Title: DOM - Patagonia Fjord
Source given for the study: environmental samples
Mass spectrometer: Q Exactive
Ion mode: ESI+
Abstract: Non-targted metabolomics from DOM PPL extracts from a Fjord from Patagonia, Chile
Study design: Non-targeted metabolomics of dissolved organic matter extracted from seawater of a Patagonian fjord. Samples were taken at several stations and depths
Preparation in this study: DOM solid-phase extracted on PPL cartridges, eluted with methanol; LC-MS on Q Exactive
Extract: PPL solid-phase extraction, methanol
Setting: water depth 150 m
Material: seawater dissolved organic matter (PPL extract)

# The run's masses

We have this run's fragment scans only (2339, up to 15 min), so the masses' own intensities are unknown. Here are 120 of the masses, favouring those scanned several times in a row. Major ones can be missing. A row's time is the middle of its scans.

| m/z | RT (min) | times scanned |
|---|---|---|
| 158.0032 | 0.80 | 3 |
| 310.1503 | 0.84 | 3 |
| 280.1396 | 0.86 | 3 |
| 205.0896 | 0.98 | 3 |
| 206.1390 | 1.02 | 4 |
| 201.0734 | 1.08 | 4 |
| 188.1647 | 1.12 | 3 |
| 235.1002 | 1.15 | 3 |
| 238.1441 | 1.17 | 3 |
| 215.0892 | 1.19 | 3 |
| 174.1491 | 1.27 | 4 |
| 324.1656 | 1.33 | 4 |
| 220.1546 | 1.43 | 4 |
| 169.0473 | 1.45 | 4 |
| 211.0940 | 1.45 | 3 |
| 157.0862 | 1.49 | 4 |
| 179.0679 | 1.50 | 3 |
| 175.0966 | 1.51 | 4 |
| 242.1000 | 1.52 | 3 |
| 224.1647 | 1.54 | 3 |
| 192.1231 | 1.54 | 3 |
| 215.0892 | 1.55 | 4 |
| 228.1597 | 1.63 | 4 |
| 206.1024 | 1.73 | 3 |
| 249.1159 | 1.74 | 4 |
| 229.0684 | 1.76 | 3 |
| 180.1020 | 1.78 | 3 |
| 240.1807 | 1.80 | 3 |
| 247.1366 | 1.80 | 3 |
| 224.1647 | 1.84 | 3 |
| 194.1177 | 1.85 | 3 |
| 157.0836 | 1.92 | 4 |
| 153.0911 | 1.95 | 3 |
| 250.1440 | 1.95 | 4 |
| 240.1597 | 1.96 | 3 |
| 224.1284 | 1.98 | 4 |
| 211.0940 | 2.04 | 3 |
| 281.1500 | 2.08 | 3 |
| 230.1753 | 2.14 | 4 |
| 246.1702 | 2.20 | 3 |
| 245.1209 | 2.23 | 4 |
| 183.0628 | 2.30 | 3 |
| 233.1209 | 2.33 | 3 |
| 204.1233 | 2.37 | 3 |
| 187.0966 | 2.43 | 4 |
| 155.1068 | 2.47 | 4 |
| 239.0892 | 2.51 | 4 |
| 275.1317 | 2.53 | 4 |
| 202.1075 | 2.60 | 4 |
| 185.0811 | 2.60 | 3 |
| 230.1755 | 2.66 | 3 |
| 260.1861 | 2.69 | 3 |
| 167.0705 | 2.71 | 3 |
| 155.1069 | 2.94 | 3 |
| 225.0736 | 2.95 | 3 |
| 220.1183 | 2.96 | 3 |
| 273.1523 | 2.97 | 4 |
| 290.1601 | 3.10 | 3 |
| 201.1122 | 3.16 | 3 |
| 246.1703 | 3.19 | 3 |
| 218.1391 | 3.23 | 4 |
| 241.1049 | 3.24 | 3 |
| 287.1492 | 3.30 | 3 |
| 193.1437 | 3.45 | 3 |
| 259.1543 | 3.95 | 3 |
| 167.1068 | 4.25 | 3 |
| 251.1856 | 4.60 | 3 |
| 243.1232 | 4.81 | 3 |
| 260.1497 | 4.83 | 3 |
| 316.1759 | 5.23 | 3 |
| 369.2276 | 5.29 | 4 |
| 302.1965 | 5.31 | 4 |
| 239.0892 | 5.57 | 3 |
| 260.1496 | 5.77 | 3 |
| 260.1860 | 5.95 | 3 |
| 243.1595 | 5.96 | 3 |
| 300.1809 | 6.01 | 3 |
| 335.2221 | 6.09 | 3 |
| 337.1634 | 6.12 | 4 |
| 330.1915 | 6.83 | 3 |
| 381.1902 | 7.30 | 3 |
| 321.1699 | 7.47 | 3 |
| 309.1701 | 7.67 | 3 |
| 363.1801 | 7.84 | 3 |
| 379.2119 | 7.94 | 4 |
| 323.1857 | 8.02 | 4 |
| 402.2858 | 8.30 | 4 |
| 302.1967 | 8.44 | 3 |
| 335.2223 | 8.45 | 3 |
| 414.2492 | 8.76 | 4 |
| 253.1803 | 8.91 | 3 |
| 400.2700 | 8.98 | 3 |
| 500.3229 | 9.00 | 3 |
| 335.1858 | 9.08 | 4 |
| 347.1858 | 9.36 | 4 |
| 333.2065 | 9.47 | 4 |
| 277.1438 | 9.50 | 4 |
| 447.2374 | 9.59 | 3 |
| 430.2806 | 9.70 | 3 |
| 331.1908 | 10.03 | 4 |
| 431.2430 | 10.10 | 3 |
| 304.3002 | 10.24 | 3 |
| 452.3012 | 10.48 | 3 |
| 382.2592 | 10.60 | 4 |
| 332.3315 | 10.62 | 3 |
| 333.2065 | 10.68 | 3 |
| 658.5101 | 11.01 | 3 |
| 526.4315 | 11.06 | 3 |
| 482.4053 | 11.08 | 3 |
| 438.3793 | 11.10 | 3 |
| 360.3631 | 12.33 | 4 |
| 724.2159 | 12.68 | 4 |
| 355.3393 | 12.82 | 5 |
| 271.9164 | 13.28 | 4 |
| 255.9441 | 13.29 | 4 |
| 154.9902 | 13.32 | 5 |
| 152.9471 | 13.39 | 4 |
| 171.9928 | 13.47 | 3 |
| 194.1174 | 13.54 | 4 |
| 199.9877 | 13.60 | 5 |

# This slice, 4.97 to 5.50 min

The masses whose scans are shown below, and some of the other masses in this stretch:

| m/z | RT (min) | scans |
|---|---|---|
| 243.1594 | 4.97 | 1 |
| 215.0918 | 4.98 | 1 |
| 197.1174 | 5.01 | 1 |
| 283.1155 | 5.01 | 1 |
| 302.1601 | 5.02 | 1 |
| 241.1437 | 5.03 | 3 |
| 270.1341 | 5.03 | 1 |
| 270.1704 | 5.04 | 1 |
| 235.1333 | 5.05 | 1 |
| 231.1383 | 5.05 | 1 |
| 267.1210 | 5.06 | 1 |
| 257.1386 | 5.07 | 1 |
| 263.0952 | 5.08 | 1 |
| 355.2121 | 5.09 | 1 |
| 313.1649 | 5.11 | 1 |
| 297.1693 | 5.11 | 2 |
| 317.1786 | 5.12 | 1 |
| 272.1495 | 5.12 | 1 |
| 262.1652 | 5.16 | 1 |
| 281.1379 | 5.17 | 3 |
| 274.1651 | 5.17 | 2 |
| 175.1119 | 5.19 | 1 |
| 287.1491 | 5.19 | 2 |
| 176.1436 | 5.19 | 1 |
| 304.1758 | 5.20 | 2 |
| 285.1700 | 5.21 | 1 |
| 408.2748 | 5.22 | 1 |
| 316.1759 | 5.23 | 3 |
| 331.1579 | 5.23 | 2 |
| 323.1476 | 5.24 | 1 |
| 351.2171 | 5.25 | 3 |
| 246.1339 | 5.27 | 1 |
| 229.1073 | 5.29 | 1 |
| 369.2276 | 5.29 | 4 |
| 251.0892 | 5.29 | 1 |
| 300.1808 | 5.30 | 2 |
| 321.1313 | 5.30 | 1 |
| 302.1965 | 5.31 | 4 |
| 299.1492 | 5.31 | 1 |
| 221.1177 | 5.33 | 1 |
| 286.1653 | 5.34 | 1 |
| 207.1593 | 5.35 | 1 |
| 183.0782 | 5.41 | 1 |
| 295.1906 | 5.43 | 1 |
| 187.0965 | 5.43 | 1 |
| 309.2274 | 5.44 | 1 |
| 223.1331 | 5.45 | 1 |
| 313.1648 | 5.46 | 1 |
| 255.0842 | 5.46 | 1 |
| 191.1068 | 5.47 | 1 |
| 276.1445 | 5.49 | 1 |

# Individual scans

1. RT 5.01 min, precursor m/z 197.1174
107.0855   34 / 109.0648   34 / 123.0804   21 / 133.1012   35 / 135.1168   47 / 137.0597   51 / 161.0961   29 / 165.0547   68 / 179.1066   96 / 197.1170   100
[M+H]+ of C11H16O3; best candidate, uncertain: Loliolide, CC1(C)CC(O)CC2(C)OC(=O)C=C12.
Annotated peaks: 197.1170 precursor; 179.1066 C11H15O2+ (H2O lost); 161.0961 C11H13O+ (2 H2O lost); 137.0597 C8H9O2+ (C3H8O lost); 135.1168 C10H15+ (CH2O3 lost); 109.0648 C7H9O+ (C4H8O2 lost); 107.0855 C8H11+ (C3H6O3 lost)
Chance of each structure for C11H16O3 [M+H]+: Loliolide, CC1(C)CC(O)CC2(C)OC(=O)C=C12: 0.61; other: 0.39

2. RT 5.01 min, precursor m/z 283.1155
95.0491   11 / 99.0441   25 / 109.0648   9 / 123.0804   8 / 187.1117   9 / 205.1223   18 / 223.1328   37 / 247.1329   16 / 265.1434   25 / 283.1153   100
Composition C12H20NaO6+; not identified further. Another ion of the same compound would help confirm this.
Annotated peaks: 283.1153 precursor; 109.0648 C7H9O+; 99.0441 C5H7O2+; 95.0491 C6H7O+

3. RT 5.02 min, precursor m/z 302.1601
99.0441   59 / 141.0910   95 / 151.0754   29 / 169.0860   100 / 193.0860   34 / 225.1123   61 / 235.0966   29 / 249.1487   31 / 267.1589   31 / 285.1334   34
Composition C14H24NO6+; not identified further.
Annotated peaks: 285.1334 C14H21O6+ (NH3 lost); 235.0966 C13H15O4+; 225.1123 C12H17O4+ (C2H7NO2 lost); 193.0860 C11H13O3+; 169.0860 C9H13O3+; 151.0754 C9H11O2+; 141.0910 C8H13O2+; 99.0441 C5H7O2+

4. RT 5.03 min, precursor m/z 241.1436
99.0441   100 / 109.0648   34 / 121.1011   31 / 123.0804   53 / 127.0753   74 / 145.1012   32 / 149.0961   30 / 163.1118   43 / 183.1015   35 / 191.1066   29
Composition C13H21O4+; not identified further. This scan alone may not settle the call.
Annotated peaks: 191.1066 C12H15O2+; 183.1015 C10H15O3+ (C3H6O lost); 163.1118 C11H15O+ (C2H6O3 lost); 127.0753 C7H11O2+; 109.0648 C7H9O+; 99.0441 C5H7O2+

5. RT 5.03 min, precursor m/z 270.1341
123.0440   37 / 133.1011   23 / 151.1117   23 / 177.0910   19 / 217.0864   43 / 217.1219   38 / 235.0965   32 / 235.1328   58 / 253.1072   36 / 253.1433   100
C13H20NO5+; most likely C13H16O5 as [M+NH4]+. No structure assigned.
Annotated peaks: 253.1072 C13H17O5+ (NH3 lost); 235.0965 C13H15O4+ (H2O + NH3 lost); 217.0864 C13H13O3+ (2 H2O + NH3 lost); 177.0910 C11H13O2+ (C2H7NO3 lost); 151.1117 C10H15O+; 123.0440 C7H7O2+

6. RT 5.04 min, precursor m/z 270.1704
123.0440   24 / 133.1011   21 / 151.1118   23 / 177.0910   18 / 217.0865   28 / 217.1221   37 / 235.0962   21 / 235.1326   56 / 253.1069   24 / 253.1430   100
C14H24NO4+; most likely C14H20O4 as [M+NH4]+. No structure assigned.
Annotated peaks: 253.1430 C14H21O4+ (NH3 lost); 235.1326 C14H19O3+ (H2O + NH3 lost); 217.1221 C14H17O2+ (2 H2O + NH3 lost); 177.0910 C11H13O2+; 151.1118 C10H15O+; 123.0440 C7H7O2+

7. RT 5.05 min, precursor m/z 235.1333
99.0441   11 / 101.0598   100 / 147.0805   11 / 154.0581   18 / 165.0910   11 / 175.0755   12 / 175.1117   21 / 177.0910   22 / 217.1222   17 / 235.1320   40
Appears at about the same time as scan 6, and together they fit one molecule, C14H20O4, as [M+NH4]+ there and [M+H-H2O]+ here. So this ion is probably C14H19O3+.
Annotated peaks: 235.1320 precursor; 217.1222 C14H17O2+ (H2O lost); 177.0910 C11H13O2+ (C3H6O lost); 175.1117 C12H15O+ (C2H4O2 lost); 175.0755 C11H11O2+ (C3H8O lost); 147.0805 C10H11O+ (C4H8O2 lost); 101.0598 C5H9O2+; 99.0441 C5H7O2+

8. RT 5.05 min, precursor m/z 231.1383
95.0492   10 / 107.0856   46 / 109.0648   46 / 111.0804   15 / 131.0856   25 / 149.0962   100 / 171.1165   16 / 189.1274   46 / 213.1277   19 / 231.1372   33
Composition C15H19O2+; not identified further.
Annotated peaks: 231.1372 precursor; 213.1277 C15H17O+ (H2O lost); 189.1274 C13H17O+ (C2H2O lost); 171.1165 C13H15+ (C2H4O2 lost); 131.0856 C10H11+; 111.0804 C7H11O+; 109.0648 C7H9O+; 107.0856 C8H11+; 95.0492 C6H7O+

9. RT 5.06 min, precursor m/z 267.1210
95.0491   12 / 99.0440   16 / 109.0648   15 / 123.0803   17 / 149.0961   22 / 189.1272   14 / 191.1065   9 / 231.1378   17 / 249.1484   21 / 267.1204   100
C12H20NaO5+; most likely C12H20O5 as [M+Na]+. No structure assigned.
Annotated peaks: 267.1204 precursor; 191.1065 C12H15O2+; 109.0648 C7H9O+; 99.0440 C5H7O2+; 95.0491 C6H7O+

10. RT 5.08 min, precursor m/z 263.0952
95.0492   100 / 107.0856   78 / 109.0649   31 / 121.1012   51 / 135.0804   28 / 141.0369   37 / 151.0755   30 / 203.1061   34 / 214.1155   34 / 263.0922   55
Ranked ion formulas (unconfirmed): C11H19O5S+ 0.54. Top candidate: [M+H]+ of C11H18O5S. If C11H19O5S+: fragments: 151.0755 C9H11O2+, 141.0369 C7H9OS+, 109.0649 C7H9O+, 107.0856 C8H11+, 95.0492 C6H7O+.

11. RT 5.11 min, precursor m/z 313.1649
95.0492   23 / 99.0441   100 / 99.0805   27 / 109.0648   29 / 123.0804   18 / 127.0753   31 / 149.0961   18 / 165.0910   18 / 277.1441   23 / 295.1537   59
Composition C16H25O6+; not identified further.
Annotated peaks: 295.1537 C16H23O5+ (H2O lost); 277.1441 C16H21O4+ (2 H2O lost); 127.0753 C7H11O2+; 109.0648 C7H9O+; 99.0805 C6H11O+; 99.0441 C5H7O2+; 95.0492 C6H7O+

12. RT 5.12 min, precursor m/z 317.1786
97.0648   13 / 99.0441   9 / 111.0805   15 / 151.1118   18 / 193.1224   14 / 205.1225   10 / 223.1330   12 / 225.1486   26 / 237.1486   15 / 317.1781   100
Best ion formula, uncertain: C15H26NO6+. The selected precursor is its M+1 isotope peak.

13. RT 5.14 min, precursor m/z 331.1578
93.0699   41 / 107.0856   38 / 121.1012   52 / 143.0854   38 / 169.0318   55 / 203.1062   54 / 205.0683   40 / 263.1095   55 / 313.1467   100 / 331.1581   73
Best ion formula, uncertain: C16H27O5S+.
Annotated peaks: 331.1581 precursor; 313.1467 C16H25O4S+ (H2O lost); 263.1095 C15H19O2S+; 203.1062 C13H15O2+; 169.0318 C8H9O2S+; 143.0854 C11H11+; 107.0856 C8H11+; 93.0699 C7H9+

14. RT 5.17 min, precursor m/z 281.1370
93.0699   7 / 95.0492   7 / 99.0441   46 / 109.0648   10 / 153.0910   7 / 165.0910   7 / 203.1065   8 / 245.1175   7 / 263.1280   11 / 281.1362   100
Fragments with one fitting formula: 153.0910 C9H13O2+, 109.0648 C7H9O+, 99.0441 C5H7O2+, 95.0492 C6H7O+, 93.0699 C7H9+. Ranked ion formulas (unconfirmed): C13H22NaO5+ 0.12.

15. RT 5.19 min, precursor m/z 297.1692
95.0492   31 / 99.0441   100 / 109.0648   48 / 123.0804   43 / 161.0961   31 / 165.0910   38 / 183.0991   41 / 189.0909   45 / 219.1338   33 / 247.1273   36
Fragments with one fitting formula: 109.0648 C7H9O+, 99.0441 C5H7O2+, 95.0492 C6H7O+. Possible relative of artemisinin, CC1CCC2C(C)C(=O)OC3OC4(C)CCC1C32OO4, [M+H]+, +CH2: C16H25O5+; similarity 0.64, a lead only.

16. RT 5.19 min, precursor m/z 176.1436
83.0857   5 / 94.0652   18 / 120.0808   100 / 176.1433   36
Composition C12H18N+; not identified further.
Annotated peaks: 176.1433 precursor; 120.0808 C8H10N+ (C4H8 lost); 94.0652 C6H8N+ (C6H10 lost); 83.0857 C6H11+ (C6H7N lost)

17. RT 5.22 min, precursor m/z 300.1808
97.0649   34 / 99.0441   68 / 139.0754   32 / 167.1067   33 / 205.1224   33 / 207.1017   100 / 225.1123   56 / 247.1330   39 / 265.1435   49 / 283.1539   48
C15H26NO5+; most likely C15H22O5 as [M+NH4]+. No structure assigned.
Annotated peaks: 283.1539 C15H23O5+ (NH3 lost); 265.1435 C15H21O4+ (H2O + NH3 lost); 247.1330 C15H19O3+ (2 H2O + NH3 lost); 225.1123 C12H17O4+ (C3H9NO lost); 207.1017 C12H15O3+; 205.1224 C13H17O2+; 167.1067 C10H15O2+; 139.0754 C8H11O2+; 99.0441 C5H7O2+; 97.0649 C6H9O+

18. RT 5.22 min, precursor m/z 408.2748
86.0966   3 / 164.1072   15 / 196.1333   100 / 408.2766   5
Best ion formula, uncertain: C23H38NO5+.
Annotated peaks: 408.2766 precursor; 196.1333 C11H18NO2+; 164.1072 C10H14NO+

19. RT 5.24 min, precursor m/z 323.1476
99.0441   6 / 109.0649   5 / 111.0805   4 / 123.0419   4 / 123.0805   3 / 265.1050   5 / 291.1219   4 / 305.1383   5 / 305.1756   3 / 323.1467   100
Best ion formula, uncertain: C15H24NaO6+. This scan alone may not settle the call.
Annotated peaks: 323.1467 precursor; 265.1050 C12H18NaO5+ (C3H6O lost); 123.0419 C5H8NaO2+; 111.0805 C7H11O+; 109.0649 C7H9O+; 99.0441 C5H7O2+

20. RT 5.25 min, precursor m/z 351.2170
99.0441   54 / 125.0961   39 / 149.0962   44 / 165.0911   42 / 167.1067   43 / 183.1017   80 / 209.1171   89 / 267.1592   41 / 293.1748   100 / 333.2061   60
Composition C20H31O5+; not identified further.
Annotated peaks: 333.2061 C20H29O4+ (H2O lost); 293.1748 C17H25O4+ (C3H6O lost); 267.1592 C15H23O4+ (C5H8O lost); 209.1171 C12H17O3+; 183.1017 C10H15O3+; 167.1067 C10H15O2+; 125.0961 C8H13O+; 99.0441 C5H7O2+

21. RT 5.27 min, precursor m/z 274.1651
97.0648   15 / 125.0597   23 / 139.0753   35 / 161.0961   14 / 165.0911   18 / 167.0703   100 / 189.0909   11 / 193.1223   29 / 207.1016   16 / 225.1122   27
C13H24NO5+; most likely C13H20O5 as [M+NH4]+. No structure assigned.
Annotated peaks: 225.1122 C12H17O4+; 207.1016 C12H15O3+; 193.1223 C12H17O2+; 189.0909 C12H13O2+; 161.0961 C11H13O+; 139.0753 C8H11O2+; 97.0648 C6H9O+

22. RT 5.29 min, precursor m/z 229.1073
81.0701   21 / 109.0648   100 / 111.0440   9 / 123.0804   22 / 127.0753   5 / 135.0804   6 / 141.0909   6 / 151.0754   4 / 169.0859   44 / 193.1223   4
C11H17O5+; most likely C11H16O5 as [M+H]+. No structure assigned.
Annotated peaks: 169.0859 C9H13O3+ (C2H4O2 lost); 141.0909 C8H13O2+ (C3H4O3 lost); 127.0753 C7H11O2+; 111.0440 C6H7O2+; 109.0648 C7H9O+; 81.0701 C6H9+

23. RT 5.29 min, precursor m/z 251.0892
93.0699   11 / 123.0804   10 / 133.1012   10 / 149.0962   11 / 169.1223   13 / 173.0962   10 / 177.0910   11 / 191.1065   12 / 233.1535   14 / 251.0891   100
Elutes with scan 22, and the two masses fit one molecule, C11H16O5, as [M+H]+ there and [M+Na]+ here. The ion is then C11H16NaO5+.
Annotated peaks: 251.0891 precursor; 177.0910 C11H13O2+; 93.0699 C7H9+

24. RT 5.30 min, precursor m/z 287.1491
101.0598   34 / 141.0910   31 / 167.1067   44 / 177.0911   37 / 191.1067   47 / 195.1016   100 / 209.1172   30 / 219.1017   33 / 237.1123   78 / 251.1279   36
Composition C14H23O6+; not identified further.
Annotated peaks: 251.1279 C14H19O4+ (2 H2O lost); 237.1123 C13H17O4+; 219.1017 C13H15O3+; 209.1172 C12H17O3+ (C2H6O3 lost); 195.1016 C11H15O3+ (C3H8O3 lost); 191.1067 C12H15O2+; 177.0911 C11H13O2+; 167.1067 C10H15O2+; 141.0910 C8H13O2+; 101.0598 C5H9O2+

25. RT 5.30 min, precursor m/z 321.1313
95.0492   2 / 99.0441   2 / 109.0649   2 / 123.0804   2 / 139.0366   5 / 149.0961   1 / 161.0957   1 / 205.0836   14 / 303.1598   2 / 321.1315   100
C15H22NaO6+; most likely C15H22O6 as [M+Na]+. No structure assigned.
Annotated peaks: 321.1315 precursor; 205.0836 C10H14NaO3+; 161.0957 C11H13O+; 139.0366 C5H8NaO3+; 109.0649 C7H9O+; 99.0441 C5H7O2+; 95.0492 C6H7O+

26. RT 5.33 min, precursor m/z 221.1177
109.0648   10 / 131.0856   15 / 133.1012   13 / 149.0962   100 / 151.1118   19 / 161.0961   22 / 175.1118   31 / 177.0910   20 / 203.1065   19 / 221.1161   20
C13H17O3+; most likely C13H16O3 as [M+H]+. No structure assigned.
Annotated peaks: 221.1161 precursor; 203.1065 C13H15O2+ (H2O lost); 177.0910 C11H13O2+ (C2H4O lost); 175.1118 C12H15O+ (CH2O2 lost); 161.0961 C11H13O+ (C2H4O2 lost); 151.1118 C10H15O+ (C3H2O2 lost); 131.0856 C10H11+ (C3H6O3 lost); 109.0648 C7H9O+

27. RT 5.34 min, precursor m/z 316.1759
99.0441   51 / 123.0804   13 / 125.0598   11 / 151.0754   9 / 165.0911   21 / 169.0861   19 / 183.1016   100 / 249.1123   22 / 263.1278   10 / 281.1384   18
Comes out with scan 25, and together they fit one molecule, C15H22O6, as [M+Na]+ there and [M+NH4]+ here. The ion is then C15H26NO6+.
Annotated peaks: 281.1384 C15H21O5+ (H2O + NH3 lost); 263.1278 C15H19O4+ (2 H2O + NH3 lost); 249.1123 C14H17O4+; 183.1016 C10H15O3+; 169.0861 C9H13O3+; 151.0754 C9H11O2+; 99.0441 C5H7O2+

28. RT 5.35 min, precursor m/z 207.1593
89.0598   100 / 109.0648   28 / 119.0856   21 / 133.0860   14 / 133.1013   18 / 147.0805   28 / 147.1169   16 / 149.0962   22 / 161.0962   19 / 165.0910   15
C10H23O4+; most likely C10H22O4 as [M+H]+. No structure assigned.
Annotated peaks: 119.0856 C9H11+; 109.0648 C7H9O+; 89.0598 C4H9O2+

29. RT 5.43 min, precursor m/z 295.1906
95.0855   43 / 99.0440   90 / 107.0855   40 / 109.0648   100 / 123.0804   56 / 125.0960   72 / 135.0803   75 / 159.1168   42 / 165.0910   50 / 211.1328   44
C17H27O4+; most likely C17H26O4 as [M+H]+. No structure assigned.
Annotated peaks: 211.1328 C12H19O3+ (C5H8O lost); 159.1168 C12H15+; 125.0960 C8H13O+; 109.0648 C7H9O+; 107.0855 C8H11+; 99.0440 C5H7O2+; 95.0855 C7H11+

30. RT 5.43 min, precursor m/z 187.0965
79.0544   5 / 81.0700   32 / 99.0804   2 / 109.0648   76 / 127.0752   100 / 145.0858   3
Composition C9H15O4+; not identified further.
Annotated peaks: 127.0752 C7H11O2+ (C2H4O2 lost); 109.0648 C7H9O+ (C2H6O3 lost); 81.0700 C6H9+; 79.0544 C6H7+

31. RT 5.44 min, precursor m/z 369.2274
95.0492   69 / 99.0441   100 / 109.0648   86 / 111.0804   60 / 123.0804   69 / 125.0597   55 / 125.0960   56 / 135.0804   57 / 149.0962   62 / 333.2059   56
Composition C20H33O6+; not identified further.
Annotated peaks: 333.2059 C20H29O4+ (2 H2O lost); 125.0960 C8H13O+; 111.0804 C7H11O+; 109.0648 C7H9O+; 99.0441 C5H7O2+; 95.0492 C6H7O+

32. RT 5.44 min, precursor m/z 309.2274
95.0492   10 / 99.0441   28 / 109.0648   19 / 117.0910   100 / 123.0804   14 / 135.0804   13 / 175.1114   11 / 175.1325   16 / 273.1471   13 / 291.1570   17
C15H33O6+; most likely C15H32O6 as [M+H]+. No structure assigned.
Annotated peaks: 175.1325 C9H19O3+; 117.0910 C6H13O2+; 109.0648 C7H9O+; 99.0441 C5H7O2+; 95.0492 C6H7O+

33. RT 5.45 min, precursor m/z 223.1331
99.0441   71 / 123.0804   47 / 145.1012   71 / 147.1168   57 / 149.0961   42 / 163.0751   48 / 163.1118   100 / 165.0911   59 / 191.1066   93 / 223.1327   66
Composition C13H19O3+; not identified further.
Annotated peaks: 223.1327 precursor; 191.1066 C12H15O2+ (CH4O lost); 163.1118 C11H15O+ (C2H4O2 lost); 163.0751 C10H11O2+ (C3H8O lost); 147.1168 C11H15+ (C2H4O3 lost); 99.0441 C5H7O2+

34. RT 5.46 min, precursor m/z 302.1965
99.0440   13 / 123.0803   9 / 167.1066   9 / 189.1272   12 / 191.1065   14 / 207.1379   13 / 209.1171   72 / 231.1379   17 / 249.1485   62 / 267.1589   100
Level 3: related to the [M+NH4]+ ion of Cyperanic acid, C=C(C(=O)O)C1CCC2(C)CCC(O)C2(C(C)=O)C1, with +H2O (+18.0106 Da). That gives C15H28NO5+. The formula is firmer than the structure.
Annotated peaks: 267.1589 C15H23O4+ (H2O + NH3 lost); 249.1485 C15H21O3+ (2 H2O + NH3 lost); 231.1379 C15H19O2+; 209.1171 C12H17O3+; 207.1379 C13H19O2+; 191.1065 C12H15O2+; 189.1272 C13H17O+

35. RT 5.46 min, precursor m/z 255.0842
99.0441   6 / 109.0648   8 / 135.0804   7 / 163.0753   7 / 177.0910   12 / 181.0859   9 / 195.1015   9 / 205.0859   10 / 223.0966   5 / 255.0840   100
Best ion formula, uncertain: C10H16NaO6+.
Annotated peaks: 255.0840 precursor; 181.0859 C10H13O3+; 163.0753 C10H11O2+; 109.0648 C7H9O+; 99.0441 C5H7O2+

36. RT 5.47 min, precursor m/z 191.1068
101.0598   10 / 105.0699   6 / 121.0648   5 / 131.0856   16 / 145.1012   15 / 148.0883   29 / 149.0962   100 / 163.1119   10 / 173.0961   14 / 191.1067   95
Composition C12H15O2+; not identified further.
Annotated peaks: 191.1067 precursor; 173.0961 C12H13O+ (H2O lost); 163.1119 C11H15O+ (CO lost); 148.0883 C10H12O+•; 131.0856 C10H11+ (C2H4O2 lost); 105.0699 C8H9+ (C4H6O2 lost); 101.0598 C5H9O2+ (C7H6 lost)

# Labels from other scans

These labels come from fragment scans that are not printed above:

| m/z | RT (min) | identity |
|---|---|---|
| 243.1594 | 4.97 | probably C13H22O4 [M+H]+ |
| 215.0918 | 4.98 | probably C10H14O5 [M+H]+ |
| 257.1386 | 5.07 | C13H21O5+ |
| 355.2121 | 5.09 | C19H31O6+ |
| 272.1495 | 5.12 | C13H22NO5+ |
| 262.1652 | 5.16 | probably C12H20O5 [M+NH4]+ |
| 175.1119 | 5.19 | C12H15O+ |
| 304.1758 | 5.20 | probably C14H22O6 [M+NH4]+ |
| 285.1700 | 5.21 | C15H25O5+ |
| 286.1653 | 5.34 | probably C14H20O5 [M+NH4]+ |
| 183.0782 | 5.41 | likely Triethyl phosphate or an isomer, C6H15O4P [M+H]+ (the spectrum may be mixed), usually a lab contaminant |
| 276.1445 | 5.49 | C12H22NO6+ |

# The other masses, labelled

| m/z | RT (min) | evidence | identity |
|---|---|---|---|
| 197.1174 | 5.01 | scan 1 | tentatively Loliolide, C11H16O3 [M+H]+ |
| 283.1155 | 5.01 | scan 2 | probably C12H20NaO6+ |
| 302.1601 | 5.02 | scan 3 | C14H24NO6+ |
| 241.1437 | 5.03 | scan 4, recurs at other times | probably C13H21O4+ (perhaps background, or a peak's tail) |
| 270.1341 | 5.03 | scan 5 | probably C13H16O5 [M+NH4]+ |
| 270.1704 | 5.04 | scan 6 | probably C14H20O4 [M+NH4]+ |
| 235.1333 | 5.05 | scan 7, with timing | probably [M+H-H2O]+ of the molecule that gives 270.1704 (C14H20O4) |
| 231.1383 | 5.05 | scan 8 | C15H19O2+ |
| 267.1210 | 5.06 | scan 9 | probably C12H20O5 [M+Na]+ |
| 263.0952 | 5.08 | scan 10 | unknown |
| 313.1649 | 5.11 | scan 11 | C16H25O6+ |
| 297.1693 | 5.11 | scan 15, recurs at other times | unknown (perhaps background, or a peak's tail) |
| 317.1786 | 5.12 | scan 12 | perhaps an isotope peak of C15H26NO6+ |
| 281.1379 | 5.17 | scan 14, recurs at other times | unknown (perhaps background, or a peak's tail) |
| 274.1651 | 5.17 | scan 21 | probably C13H20O5 [M+NH4]+ |
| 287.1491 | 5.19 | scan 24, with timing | probably [M+H]+ of the molecule that gives 304.1758 (C14H22O6) |
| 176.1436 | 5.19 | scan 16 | C12H18N+ |
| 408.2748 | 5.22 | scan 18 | tentatively C23H38NO5+ |
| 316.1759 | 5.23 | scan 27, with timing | probably [M+NH4]+ of the molecule that gives 321.1313 (C15H22O6) |
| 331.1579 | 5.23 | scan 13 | tentatively C16H27O5S+ |
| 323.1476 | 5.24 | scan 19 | tentatively C15H24NaO6+ |
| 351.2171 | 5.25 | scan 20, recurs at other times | C20H31O5+ (perhaps background, or a peak's tail) |
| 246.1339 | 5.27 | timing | probably [M+NH4]+ of the molecule that gives 229.1073 (C11H16O5) |
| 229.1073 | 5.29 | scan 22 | probably C11H16O5 [M+H]+ |
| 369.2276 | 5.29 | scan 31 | C20H33O6+ |
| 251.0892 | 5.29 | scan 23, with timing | probably [M+Na]+ of the molecule that gives 229.1073 (C11H16O5) |
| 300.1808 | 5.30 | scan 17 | probably C15H22O5 [M+NH4]+ |
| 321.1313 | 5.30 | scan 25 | probably C15H22O6 [M+Na]+ |
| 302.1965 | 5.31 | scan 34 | C15H28NO5+ |
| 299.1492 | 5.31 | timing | probably [M+H]+ of the molecule that gives 321.1313 (C15H22O6) |
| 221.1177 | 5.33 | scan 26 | probably C13H16O3 [M+H]+ |
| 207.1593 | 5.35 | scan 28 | probably C10H22O4 [M+H]+ |
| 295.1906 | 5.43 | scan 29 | probably C17H26O4 [M+H]+ |
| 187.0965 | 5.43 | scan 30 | C9H15O4+ |
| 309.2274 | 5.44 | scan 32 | probably C15H32O6 [M+H]+ |
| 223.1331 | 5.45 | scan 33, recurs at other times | C13H19O3+ (perhaps background, or a peak's tail) |
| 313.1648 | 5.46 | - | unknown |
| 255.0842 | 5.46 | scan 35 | tentatively C10H16NaO6+ |
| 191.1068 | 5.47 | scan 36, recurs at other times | C12H15O2+ (perhaps background, or a peak's tail) |

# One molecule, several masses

- At 5.04 min, 2 masses probably come from one molecule, C14H20O4: 270.1704 [M+NH4]+ and 235.1333 [M+H-H2O]+.
- At 5.20 min, 2 masses probably come from one molecule, C14H22O6: 304.1758 [M+NH4]+ and 287.1491 [M+H]+.
- At 5.29 min, 3 masses probably come from one molecule, C11H16O5: 229.1073 [M+H]+, 251.0892 [M+Na]+ and 246.1339 [M+NH4]+.
- At 5.30 min, 3 masses probably come from one molecule, C15H22O6: 321.1313 [M+Na]+, 299.1492 [M+H]+ and 316.1759 [M+NH4]+.